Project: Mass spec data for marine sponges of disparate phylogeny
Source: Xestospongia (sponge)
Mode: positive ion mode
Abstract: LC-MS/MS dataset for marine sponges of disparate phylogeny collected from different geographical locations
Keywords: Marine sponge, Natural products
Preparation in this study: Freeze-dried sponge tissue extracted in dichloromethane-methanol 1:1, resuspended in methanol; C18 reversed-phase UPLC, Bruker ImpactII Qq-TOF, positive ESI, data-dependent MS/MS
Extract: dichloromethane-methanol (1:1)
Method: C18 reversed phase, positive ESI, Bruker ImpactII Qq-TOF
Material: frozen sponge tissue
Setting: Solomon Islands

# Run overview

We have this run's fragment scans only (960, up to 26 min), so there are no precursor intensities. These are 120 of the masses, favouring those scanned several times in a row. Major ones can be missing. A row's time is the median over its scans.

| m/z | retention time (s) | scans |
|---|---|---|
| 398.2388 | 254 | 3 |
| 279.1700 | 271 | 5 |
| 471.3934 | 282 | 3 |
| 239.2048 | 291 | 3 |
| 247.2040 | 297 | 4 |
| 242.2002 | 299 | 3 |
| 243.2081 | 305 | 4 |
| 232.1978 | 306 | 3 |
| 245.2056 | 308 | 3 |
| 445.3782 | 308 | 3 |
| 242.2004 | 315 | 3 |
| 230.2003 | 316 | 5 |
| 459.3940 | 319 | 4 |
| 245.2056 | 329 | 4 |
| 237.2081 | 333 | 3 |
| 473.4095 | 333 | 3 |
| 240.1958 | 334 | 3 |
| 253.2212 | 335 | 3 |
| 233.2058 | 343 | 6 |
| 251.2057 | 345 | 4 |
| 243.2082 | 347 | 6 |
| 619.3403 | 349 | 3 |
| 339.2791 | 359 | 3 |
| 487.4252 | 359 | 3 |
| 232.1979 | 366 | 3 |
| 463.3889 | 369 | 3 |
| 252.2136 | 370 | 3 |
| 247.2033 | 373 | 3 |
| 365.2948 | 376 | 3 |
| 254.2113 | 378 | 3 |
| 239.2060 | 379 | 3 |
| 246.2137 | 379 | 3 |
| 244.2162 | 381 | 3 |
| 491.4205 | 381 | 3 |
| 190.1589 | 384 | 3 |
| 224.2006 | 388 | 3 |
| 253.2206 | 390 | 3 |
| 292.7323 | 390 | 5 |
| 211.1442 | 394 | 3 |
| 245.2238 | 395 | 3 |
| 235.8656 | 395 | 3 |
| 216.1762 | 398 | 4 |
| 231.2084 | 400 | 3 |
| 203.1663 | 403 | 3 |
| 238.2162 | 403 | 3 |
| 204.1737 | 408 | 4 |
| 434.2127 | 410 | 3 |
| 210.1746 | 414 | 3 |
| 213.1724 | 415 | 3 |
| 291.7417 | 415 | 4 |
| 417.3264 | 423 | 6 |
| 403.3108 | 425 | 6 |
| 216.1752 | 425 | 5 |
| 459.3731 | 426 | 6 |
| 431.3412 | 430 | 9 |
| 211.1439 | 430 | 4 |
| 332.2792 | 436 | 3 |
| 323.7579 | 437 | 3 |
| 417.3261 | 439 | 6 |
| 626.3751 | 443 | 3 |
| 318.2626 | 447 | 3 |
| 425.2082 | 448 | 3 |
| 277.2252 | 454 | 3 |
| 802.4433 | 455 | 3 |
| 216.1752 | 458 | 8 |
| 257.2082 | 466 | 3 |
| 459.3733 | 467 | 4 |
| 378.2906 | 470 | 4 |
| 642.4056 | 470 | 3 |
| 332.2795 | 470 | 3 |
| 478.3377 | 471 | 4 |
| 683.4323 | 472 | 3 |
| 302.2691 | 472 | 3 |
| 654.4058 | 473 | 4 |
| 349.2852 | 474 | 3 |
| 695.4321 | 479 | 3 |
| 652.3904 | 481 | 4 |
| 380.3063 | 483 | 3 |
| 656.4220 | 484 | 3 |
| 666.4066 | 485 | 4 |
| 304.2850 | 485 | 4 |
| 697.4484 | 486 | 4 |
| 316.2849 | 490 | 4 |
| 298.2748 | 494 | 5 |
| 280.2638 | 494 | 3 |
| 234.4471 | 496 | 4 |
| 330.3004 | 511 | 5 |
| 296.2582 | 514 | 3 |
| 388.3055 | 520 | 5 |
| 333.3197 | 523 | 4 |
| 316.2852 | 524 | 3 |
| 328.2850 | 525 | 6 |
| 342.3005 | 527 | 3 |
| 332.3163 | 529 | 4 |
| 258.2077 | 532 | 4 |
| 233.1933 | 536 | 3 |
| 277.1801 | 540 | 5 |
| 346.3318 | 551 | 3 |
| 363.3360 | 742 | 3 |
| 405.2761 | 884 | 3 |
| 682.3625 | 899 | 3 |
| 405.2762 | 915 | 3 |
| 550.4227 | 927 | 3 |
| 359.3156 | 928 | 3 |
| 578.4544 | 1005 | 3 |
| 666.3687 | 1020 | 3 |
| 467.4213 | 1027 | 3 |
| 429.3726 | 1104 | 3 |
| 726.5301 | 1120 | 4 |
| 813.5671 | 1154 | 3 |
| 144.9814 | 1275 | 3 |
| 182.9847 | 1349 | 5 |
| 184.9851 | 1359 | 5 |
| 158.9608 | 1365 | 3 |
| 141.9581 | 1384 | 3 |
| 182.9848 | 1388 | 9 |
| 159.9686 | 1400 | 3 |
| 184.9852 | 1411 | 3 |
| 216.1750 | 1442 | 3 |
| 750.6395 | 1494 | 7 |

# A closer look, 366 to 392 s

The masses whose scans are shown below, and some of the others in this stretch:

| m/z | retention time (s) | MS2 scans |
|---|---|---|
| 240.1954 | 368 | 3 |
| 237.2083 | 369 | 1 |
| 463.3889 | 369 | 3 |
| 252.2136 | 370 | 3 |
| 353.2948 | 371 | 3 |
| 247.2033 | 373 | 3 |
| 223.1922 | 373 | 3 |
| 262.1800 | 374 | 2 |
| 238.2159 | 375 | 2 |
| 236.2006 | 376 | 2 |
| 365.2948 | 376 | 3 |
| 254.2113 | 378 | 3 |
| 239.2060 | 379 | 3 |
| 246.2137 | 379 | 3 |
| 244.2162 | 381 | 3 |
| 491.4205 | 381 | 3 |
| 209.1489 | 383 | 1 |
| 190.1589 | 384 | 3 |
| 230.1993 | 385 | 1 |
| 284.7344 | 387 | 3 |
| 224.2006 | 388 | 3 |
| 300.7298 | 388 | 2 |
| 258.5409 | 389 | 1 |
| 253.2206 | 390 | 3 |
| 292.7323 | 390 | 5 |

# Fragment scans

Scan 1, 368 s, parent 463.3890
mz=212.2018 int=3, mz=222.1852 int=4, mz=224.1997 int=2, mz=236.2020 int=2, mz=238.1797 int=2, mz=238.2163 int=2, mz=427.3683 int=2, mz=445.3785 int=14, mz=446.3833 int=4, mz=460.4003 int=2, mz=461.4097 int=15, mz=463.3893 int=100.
C28H51N2O3+; most likely C28H50N2O3 as [M+H]+. No structure assigned. Estimated probability 0.96. Class: Piperidines.
Assigned peaks:
  212.2018 C13H26NO+
  222.1852 C14H24NO+
  224.1997 C14H26NO+
  236.2020 C15H26NO+
  238.1797 C14H24NO2+
  238.2163 C15H28NO+
  427.3683 C28H47N2O+
  445.3785 C28H49N2O2+
  463.3893 C28H51N2O3+ precursor

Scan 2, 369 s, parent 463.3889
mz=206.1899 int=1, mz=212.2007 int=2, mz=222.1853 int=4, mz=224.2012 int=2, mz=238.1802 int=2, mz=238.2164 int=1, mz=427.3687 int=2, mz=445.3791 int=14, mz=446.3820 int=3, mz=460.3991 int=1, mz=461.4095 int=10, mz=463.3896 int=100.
C28H51N2O3+; most likely C28H50N2O3 as [M+H]+. No structure assigned. Estimated probability 0.96.
Assigned peaks:
  206.1899 C14H24N+
  212.2007 C13H26NO+
  222.1853 C14H24NO+
  224.2012 C14H26NO+
  238.1802 C14H24NO2+
  238.2164 C15H28NO+
  427.3687 C28H47N2O+
  445.3791 C28H49N2O2+
  463.3896 C28H51N2O3+ precursor

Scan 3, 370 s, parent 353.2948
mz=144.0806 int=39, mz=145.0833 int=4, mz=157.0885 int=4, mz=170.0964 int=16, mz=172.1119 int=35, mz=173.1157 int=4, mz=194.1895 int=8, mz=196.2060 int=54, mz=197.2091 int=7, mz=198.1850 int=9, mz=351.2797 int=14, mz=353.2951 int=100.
The ion is C24H37N2+. Estimated probability 0.95.
Assigned peaks:
  170.0964 C12H12N+
  194.1895 C13H24N+
  196.2060 C13H26N+
  353.2951 C24H37N2+ precursor

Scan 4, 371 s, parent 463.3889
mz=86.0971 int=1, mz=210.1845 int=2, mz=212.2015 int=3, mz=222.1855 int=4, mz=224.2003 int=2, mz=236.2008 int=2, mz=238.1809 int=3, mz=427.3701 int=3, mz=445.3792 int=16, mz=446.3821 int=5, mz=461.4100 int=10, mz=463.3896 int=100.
C28H51N2O3+; most likely C28H50N2O3 as [M+H]+. No structure assigned. Estimated probability 0.95. Class: Piperidines.
Assigned peaks:
  86.0971 C5H12N+
  210.1845 C13H24NO+
  212.2015 C13H26NO+
  222.1855 C14H24NO+
  224.2003 C14H26NO+
  236.2008 C15H26NO+
  238.1809 C14H24NO2+
  427.3701 C28H47N2O+
  445.3792 C28H49N2O2+
  463.3896 C28H51N2O3+ precursor

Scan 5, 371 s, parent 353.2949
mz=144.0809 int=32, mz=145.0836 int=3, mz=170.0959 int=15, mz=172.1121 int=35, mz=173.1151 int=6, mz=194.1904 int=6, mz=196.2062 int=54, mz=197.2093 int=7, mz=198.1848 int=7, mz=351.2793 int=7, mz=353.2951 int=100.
The ion is C24H37N2+. Estimated probability 0.95.
Assigned peaks:
  170.0959 C12H12N+
  194.1904 C13H24N+
  196.2062 C13H26N+
  353.2951 C24H37N2+ precursor

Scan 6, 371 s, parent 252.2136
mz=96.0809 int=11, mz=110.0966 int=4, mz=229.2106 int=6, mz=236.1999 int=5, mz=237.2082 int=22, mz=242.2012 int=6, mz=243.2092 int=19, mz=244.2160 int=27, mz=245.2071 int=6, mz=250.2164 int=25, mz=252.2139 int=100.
Unknown.

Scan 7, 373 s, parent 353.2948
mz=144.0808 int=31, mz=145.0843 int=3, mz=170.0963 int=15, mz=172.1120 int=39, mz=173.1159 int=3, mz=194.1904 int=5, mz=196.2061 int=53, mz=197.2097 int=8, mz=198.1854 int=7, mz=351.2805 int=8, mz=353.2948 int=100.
The ion is C24H37N2+. Estimated probability 0.95.
Assigned peaks:
  170.0963 C12H12N+
  194.1904 C13H24N+
  196.2061 C13H26N+
  353.2948 C24H37N2+ precursor

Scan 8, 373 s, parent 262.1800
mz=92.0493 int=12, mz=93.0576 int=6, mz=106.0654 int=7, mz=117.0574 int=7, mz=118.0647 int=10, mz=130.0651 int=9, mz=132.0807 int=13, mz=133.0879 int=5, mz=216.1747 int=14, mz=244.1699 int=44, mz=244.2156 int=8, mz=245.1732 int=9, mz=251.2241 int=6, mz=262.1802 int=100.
C16H24NO2+; most likely C16H23NO2 as [M+H]+. No structure assigned. Estimated probability 0.86.
Assigned peaks:
  92.0493 C6H6N+
  106.0654 C7H8N+
  118.0647 C8H8N+
  244.1699 C16H22NO+
  262.1802 C16H24NO2+ precursor

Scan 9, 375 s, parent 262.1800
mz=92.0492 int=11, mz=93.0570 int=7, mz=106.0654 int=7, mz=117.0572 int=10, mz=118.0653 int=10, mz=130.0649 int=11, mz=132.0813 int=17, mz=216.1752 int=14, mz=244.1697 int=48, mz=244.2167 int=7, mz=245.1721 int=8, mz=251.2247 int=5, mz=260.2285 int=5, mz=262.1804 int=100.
C16H24NO2+; most likely C16H23NO2 as [M+H]+. No structure assigned. Estimated probability 0.86.
Assigned peaks:
  92.0492 C6H6N+
  106.0654 C7H8N+
  118.0653 C8H8N+
  244.1697 C16H22NO+
  262.1804 C16H24NO2+ precursor

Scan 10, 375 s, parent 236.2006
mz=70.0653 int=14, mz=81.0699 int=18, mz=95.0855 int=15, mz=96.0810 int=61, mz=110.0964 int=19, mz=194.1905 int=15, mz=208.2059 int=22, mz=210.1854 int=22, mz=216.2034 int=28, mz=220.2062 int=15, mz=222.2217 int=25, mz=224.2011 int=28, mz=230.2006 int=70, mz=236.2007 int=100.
The ion is C15H26NO+. Another ion of the same compound would help confirm this. Estimated probability 0.98.
Assigned peaks:
  70.0653 C4H8N+
  81.0699 C6H9+
  95.0855 C7H11+
  96.0810 C6H10N+
  110.0964 C7H12N+
  194.1905 C13H24N+
  208.2059 C14H26N+
  210.1854 C13H24NO+
  236.2007 C15H26NO+ precursor

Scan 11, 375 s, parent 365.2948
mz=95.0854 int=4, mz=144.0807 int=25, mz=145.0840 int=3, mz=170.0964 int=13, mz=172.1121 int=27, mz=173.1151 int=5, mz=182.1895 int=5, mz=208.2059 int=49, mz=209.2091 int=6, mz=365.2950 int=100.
C25H37N2+; most likely C25H36N2 as [M+H]+. No structure assigned. Estimated probability 0.73. Class: Indoles and derivatives.
Assigned peaks:
  95.0854 C7H11+
  170.0964 C12H12N+
  182.1895 C12H24N+
  208.2059 C14H26N+
  365.2950 C25H37N2+ precursor

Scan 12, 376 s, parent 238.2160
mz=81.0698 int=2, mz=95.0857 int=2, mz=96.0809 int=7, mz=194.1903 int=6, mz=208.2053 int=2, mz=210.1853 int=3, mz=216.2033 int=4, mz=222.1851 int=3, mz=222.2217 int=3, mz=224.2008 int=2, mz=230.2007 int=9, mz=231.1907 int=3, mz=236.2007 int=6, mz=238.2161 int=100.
C15H28NO+; most likely C15H27NO as [M+H]+. No structure assigned. Estimated probability 0.75.
Assigned peaks:
  81.0698 C6H9+
  95.0857 C7H11+
  96.0809 C6H10N+
  194.1903 C13H24N+
  208.2053 C14H26N+
  210.1853 C13H24NO+
  222.1851 C14H24NO+
  224.2008 C14H26NO+
  238.2161 C15H28NO+ precursor

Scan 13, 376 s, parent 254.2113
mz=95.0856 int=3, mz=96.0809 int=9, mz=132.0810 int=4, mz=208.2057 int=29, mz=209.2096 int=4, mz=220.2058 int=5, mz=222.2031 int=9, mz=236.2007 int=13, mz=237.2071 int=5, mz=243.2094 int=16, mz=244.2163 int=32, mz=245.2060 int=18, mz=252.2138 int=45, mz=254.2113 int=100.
The ion is C15H28NO2+.

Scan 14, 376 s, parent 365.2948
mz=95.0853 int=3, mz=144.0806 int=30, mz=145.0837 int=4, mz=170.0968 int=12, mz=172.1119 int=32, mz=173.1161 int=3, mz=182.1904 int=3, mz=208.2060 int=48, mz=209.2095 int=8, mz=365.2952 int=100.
C25H37N2+; most likely C25H36N2 as [M+H]+. No structure assigned. Estimated probability 0.73.
Assigned peaks:
  95.0853 C7H11+
  170.0968 C12H12N+
  182.1904 C12H24N+
  208.2060 C14H26N+
  365.2952 C25H37N2+ precursor

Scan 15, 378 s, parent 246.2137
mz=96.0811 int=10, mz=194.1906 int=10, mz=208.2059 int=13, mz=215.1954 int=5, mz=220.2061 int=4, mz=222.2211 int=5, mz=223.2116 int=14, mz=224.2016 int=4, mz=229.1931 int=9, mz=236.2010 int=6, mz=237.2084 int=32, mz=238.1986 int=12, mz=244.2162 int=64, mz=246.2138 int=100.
Not annotated.

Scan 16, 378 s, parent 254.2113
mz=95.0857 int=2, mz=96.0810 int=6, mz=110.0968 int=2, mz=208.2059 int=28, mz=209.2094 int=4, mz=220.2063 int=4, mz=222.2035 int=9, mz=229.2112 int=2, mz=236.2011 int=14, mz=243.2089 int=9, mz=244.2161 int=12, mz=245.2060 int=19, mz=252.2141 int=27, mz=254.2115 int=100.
The ion is C15H28NO2+.

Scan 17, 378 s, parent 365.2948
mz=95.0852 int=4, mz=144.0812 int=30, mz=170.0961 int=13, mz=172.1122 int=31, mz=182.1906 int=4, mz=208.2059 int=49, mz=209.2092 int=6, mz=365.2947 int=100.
C25H37N2+; most likely C25H36N2 as [M+H]+. No structure assigned. Estimated probability 0.73. Class: Indoles and derivatives.
Assigned peaks:
  95.0852 C7H11+
  170.0961 C12H12N+
  182.1906 C12H24N+
  208.2059 C14H26N+
  365.2947 C25H37N2+ precursor

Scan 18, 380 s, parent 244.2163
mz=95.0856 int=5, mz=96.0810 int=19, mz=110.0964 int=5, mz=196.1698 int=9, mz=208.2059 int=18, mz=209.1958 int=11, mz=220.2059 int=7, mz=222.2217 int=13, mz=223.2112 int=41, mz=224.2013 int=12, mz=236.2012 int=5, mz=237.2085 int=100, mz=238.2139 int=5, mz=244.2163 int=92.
Unassigned.

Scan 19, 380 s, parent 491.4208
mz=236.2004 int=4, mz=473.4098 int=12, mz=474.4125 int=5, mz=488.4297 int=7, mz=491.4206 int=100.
C30H55N2O3+; most likely C30H54N2O3 as [M+H]+. No structure assigned. Estimated probability 0.85. Class: Piperidines.
Assigned peaks:
  236.2004 C15H26NO+
  473.4098 C30H53N2O2+
  491.4206 C30H55N2O3+ precursor

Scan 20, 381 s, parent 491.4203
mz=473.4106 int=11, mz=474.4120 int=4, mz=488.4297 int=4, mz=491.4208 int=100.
Ion formula probably C30H55N2O3+. A better scan would help confirm this. Estimated probability 0.82.
Assigned peaks:
  473.4106 C30H53N2O2+
  491.4208 C30H55N2O3+ precursor

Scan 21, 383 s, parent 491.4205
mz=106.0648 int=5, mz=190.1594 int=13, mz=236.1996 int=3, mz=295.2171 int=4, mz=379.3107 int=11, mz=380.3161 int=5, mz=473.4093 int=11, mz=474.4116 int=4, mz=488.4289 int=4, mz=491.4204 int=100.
Ion formula probably C30H55N2O3+. Estimated probability 0.83.
Assigned peaks:
  106.0648 C7H8N+
  236.1996 C15H26NO+
  473.4093 C30H53N2O2+
  491.4204 C30H55N2O3+ precursor

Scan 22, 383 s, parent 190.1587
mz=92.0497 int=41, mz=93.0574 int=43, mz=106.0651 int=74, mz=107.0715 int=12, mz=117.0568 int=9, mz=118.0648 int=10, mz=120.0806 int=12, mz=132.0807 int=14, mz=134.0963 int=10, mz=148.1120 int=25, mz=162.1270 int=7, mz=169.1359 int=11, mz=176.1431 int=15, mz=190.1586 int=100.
C13H20N+; most likely C13H19N as [M+H]+. No structure assigned. Estimated probability 0.73. Class: Pyridines and derivatives.
Candidates for C13H19N [M+H]+, with the chance of each:
  3-oct-7-enylpyridine, C=CCCCCCCc1cccnc1, p=0.32
  2-oct-7-enylpyridine, C=CCCCCCCc1ccccn1, p=0.07
  3-(5-cyclopropylpentyl)pyridine, c1cncc(CCCCCC2CC2)c1, p=0.03
  not listed, p=0.58
Assigned peaks:
  92.0497 C6H6N+
  106.0651 C7H8N+
  118.0648 C8H8N+

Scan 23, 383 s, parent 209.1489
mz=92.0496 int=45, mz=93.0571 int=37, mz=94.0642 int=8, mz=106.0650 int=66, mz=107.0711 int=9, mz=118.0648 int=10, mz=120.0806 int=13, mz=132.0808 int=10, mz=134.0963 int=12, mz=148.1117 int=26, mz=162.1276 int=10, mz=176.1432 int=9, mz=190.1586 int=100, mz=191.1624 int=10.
Unassigned.

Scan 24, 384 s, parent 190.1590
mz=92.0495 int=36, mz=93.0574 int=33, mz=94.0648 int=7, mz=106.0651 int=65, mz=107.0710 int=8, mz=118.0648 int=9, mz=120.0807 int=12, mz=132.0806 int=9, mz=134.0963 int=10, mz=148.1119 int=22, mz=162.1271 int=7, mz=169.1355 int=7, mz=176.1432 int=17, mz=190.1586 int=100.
C13H20N+; most likely C13H19N as [M+H]+. No structure assigned. Estimated probability 0.73. Class: Pyridines and derivatives.
Candidates for C13H19N [M+H]+, with the chance of each:
  3-oct-7-enylpyridine, C=CCCCCCCc1cccnc1, p=0.32
  2-oct-7-enylpyridine, C=CCCCCCCc1ccccn1, p=0.07
  3-(5-cyclopropylpentyl)pyridine, c1cncc(CCCCCC2CC2)c1, p=0.03
  not listed, p=0.58
Assigned peaks:
  92.0495 C6H6N+
  94.0648 C6H8N+
  106.0651 C7H8N+
  118.0648 C8H8N+

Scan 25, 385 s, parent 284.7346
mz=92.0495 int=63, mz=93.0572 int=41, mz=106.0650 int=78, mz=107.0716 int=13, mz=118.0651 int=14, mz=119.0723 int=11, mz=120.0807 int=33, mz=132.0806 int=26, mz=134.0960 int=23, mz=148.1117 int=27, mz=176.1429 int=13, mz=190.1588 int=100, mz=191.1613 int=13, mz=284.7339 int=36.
Not annotated.

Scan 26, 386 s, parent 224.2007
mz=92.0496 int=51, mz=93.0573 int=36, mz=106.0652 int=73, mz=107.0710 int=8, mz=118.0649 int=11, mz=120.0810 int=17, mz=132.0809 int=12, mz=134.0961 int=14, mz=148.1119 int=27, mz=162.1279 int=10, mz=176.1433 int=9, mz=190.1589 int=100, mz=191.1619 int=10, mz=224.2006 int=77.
Candidate ion formulas, none certain: C14H26NO+, score 0.53. Top candidate: [M+H]+ of C14H25NO. Under C14H26NO+: fragments: 106.0652 C7H8N+, 92.0496 C6H6N+.

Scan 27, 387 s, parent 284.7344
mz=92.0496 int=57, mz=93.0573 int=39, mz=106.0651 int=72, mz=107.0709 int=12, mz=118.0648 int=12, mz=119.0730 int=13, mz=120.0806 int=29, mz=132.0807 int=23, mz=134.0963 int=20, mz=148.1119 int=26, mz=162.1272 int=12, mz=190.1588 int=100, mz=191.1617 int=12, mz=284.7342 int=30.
Not annotated.

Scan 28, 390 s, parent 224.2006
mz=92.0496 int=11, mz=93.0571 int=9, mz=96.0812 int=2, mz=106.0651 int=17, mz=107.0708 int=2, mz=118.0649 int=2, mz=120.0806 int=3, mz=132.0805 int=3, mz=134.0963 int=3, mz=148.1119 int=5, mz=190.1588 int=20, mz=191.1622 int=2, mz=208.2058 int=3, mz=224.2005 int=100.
The ion is C14H26NO+. A better scan would help confirm this. Estimated probability 0.93.
Assigned peaks:
  92.0496 C6H6N+
  96.0812 C6H10N+
  106.0651 C7H8N+
  224.2005 C14H26NO+ precursor

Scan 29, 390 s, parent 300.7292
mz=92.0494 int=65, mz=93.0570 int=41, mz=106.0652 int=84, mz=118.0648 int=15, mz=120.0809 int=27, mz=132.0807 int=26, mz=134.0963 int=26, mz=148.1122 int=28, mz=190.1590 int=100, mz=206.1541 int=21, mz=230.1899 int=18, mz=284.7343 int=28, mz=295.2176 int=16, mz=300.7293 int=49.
Small ions: 92.0494 C6H6N+.

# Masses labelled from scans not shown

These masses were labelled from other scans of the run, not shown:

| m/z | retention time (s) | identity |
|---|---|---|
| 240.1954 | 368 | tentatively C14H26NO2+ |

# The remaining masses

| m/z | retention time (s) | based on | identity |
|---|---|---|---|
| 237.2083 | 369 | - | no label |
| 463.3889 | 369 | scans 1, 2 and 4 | probably C28H50N2O3 [M+H]+ |
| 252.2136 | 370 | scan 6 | no label |
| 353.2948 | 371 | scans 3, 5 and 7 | C24H37N2+ |
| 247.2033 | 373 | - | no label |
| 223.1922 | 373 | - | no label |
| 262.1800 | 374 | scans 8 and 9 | probably C16H23NO2 [M+H]+ |
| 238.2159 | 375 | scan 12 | probably C15H27NO [M+H]+ |
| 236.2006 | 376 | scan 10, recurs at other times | probably C15H26NO+ (perhaps background, or a peak's tail) |
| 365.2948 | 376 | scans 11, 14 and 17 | probably C25H36N2 [M+H]+ |
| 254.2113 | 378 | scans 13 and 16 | probably C15H28NO2+ |
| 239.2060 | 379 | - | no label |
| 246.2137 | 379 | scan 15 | no label |
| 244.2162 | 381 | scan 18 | no label |
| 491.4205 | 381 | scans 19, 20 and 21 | probably C30H54N2O3 [M+H]+ |
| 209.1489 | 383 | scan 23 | no label |
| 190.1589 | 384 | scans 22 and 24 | probably C13H19N [M+H]+ |
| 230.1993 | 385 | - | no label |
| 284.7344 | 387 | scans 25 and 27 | no label |
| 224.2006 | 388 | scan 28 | probably C14H26NO+ |
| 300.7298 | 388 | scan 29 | no label |
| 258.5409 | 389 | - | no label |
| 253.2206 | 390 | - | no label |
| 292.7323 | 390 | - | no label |